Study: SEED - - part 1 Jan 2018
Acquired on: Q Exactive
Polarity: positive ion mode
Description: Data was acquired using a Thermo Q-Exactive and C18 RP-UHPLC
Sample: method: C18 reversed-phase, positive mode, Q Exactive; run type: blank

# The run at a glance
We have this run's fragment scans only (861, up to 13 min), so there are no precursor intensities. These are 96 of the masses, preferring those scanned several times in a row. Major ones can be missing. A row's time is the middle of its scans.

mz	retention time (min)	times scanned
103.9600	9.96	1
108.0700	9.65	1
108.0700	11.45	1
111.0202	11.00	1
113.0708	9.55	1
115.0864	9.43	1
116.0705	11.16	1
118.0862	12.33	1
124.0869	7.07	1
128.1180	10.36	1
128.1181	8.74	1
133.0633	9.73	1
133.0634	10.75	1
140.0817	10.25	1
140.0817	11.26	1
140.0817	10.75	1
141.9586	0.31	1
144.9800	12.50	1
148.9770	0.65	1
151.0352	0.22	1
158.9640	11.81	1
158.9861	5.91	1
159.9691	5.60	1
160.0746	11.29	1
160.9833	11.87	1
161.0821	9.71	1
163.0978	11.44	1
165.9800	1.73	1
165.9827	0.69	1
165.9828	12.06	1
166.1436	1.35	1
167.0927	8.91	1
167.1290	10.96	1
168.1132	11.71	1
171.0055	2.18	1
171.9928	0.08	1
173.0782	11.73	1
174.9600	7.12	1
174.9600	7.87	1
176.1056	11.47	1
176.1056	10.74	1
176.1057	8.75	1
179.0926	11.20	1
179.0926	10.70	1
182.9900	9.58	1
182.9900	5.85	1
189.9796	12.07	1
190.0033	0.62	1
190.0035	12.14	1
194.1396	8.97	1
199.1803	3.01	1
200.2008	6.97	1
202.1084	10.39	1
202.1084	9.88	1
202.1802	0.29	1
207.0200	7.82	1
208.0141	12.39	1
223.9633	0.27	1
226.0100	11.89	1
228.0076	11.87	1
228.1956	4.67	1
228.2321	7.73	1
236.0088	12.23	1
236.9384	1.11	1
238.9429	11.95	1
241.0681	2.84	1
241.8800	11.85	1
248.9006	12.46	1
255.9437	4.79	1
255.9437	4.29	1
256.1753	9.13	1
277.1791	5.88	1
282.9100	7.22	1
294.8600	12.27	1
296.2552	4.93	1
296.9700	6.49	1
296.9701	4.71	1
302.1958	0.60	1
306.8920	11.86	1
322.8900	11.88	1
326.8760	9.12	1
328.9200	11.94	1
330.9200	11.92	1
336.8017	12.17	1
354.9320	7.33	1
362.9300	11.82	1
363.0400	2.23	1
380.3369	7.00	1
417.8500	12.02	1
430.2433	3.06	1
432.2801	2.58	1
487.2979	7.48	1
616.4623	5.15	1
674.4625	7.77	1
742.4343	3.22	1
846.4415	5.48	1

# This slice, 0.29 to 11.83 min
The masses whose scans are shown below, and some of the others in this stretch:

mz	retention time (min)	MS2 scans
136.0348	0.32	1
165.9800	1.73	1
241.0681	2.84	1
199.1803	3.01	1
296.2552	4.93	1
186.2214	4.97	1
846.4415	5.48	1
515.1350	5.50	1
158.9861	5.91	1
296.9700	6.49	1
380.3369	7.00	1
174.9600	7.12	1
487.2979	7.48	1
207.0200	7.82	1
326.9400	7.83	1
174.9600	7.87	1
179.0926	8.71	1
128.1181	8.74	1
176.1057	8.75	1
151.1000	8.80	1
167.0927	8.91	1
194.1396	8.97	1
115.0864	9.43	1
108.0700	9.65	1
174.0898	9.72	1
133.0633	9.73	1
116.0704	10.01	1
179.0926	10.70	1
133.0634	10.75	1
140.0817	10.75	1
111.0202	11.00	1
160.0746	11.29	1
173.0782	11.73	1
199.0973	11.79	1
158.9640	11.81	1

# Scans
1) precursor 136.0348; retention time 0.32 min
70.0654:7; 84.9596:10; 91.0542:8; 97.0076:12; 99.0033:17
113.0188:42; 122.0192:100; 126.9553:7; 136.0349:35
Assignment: No confident formula. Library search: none.

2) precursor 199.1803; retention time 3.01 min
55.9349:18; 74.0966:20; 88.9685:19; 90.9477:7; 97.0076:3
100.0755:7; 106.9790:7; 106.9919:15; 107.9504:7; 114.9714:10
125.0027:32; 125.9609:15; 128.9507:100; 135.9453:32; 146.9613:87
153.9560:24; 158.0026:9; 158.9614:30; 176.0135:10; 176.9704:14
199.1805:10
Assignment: Best ion formula, uncertain: C11H23N2O+. The call may need more than this one scan. Much of the strong signal is not assigned to this ion.

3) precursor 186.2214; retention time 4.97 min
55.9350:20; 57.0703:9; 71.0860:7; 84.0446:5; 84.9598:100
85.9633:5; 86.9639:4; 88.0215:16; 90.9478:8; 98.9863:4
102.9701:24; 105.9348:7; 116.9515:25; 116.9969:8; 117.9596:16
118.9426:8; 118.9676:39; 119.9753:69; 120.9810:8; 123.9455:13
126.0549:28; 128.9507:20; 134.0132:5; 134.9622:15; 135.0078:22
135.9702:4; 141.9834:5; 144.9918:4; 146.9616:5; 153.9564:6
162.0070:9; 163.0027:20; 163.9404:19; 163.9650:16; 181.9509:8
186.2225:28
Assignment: The ion is C12H28N+. Much of the strong signal is not assigned to this ion.

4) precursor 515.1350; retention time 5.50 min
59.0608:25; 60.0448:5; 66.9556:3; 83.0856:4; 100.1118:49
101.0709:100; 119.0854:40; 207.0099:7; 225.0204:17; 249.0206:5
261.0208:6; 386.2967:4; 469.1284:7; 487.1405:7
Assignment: Ranked ion formulas (unconfirmed): C17H27N2O16+, score 0.87. Top candidate: [M+H]+ of C17H26N2O16. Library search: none.

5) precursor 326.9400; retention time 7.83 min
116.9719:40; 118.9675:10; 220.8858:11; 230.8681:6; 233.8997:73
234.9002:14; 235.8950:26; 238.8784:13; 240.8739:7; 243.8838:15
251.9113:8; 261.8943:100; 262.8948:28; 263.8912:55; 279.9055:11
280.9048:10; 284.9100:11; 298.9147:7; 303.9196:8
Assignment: Reads as inorganic or metal-containing ion. Confidence 0.80.

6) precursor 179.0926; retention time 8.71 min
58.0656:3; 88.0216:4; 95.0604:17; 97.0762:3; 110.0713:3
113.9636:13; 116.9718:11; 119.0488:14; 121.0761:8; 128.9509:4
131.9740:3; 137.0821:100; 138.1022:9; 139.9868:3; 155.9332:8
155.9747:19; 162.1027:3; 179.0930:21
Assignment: Neutral losses: C2H2O to 137.0821. Likely formula C8H10N4O ([M+H]+, ion C8H11N4O+). Confidence 0.84.

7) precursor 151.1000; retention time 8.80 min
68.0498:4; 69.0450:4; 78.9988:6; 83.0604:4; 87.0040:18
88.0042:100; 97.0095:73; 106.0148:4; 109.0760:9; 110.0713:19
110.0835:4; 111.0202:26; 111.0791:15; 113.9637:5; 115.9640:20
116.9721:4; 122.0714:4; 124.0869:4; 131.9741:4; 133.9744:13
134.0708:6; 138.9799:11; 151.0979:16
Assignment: Likely formula C7H10N4 ([M+H]+, ion C7H11N4+). Much of the strong signal is not assigned to this ion.

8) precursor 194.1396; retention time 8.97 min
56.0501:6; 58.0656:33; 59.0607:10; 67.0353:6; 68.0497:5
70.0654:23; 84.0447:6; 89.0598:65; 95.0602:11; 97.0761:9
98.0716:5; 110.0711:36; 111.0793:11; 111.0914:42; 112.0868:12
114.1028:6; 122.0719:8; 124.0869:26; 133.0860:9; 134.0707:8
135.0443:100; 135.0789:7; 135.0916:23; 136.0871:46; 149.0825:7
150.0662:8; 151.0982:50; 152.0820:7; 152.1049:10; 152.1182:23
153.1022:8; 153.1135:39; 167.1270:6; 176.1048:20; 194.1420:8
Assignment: Best ion formula, uncertain: C9H16N5+. Confidence 0.56.

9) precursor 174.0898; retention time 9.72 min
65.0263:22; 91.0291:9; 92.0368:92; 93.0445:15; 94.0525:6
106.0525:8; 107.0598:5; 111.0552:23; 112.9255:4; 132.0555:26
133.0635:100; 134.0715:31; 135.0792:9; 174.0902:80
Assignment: No confident formula. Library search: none.

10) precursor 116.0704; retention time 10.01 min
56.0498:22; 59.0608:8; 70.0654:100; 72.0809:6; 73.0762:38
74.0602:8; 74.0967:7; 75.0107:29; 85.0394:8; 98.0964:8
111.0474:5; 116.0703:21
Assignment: Neutral losses: CH2O2 to 70.0654, C2H4O2 to 56.0498. Likely Proline, O=C(O)C1CCCN1 (C5H9NO2, [M+H]+). Confidence 0.90. Likely class: Carboxylic acids and derivatives.
Structure candidates for C5H9NO2 [M+H]+, most likely first:
  Proline, O=C(O)C1CCCN1: 0.90
  none of these: 0.10

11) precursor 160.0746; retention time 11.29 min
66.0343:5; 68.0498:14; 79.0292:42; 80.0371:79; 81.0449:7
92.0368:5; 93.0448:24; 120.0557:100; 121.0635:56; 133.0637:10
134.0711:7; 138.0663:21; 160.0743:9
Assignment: No confident formula. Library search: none.

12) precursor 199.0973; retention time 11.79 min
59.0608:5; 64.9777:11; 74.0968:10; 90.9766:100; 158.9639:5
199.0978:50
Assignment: No confident formula. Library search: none.

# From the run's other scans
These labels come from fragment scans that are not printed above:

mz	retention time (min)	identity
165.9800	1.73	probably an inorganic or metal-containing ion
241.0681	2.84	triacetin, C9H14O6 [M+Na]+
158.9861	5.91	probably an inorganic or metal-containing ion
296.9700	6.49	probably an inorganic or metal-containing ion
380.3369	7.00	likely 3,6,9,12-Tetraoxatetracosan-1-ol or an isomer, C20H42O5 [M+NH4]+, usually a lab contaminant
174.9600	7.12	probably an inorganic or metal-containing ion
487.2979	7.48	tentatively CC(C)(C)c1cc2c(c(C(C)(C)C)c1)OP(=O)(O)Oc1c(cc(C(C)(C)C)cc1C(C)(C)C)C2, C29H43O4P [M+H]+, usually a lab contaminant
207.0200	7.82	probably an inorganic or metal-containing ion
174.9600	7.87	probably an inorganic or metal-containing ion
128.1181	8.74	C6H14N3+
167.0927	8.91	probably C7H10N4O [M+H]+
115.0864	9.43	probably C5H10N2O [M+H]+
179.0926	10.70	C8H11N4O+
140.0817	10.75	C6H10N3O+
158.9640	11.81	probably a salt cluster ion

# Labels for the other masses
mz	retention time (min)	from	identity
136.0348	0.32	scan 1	unknown
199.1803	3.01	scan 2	tentatively C11H23N2O+ (the spectrum may be mixed)
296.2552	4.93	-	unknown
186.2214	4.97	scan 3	probably C12H28N+ (the spectrum may be mixed)
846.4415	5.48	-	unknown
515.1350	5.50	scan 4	unknown
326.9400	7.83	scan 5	probably an inorganic or metal-containing ion
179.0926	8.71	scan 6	probably C8H10N4O [M+H]+
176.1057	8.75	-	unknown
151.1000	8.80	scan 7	probably C7H10N4 [M+H]+ (the spectrum may be mixed)
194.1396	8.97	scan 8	tentatively C9H16N5+
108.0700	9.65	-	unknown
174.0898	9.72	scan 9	unknown
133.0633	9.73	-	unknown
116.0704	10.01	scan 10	likely Proline, C5H9NO2 [M+H]+
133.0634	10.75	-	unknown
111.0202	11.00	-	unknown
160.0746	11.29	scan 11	unknown
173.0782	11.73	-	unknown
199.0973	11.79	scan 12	unknown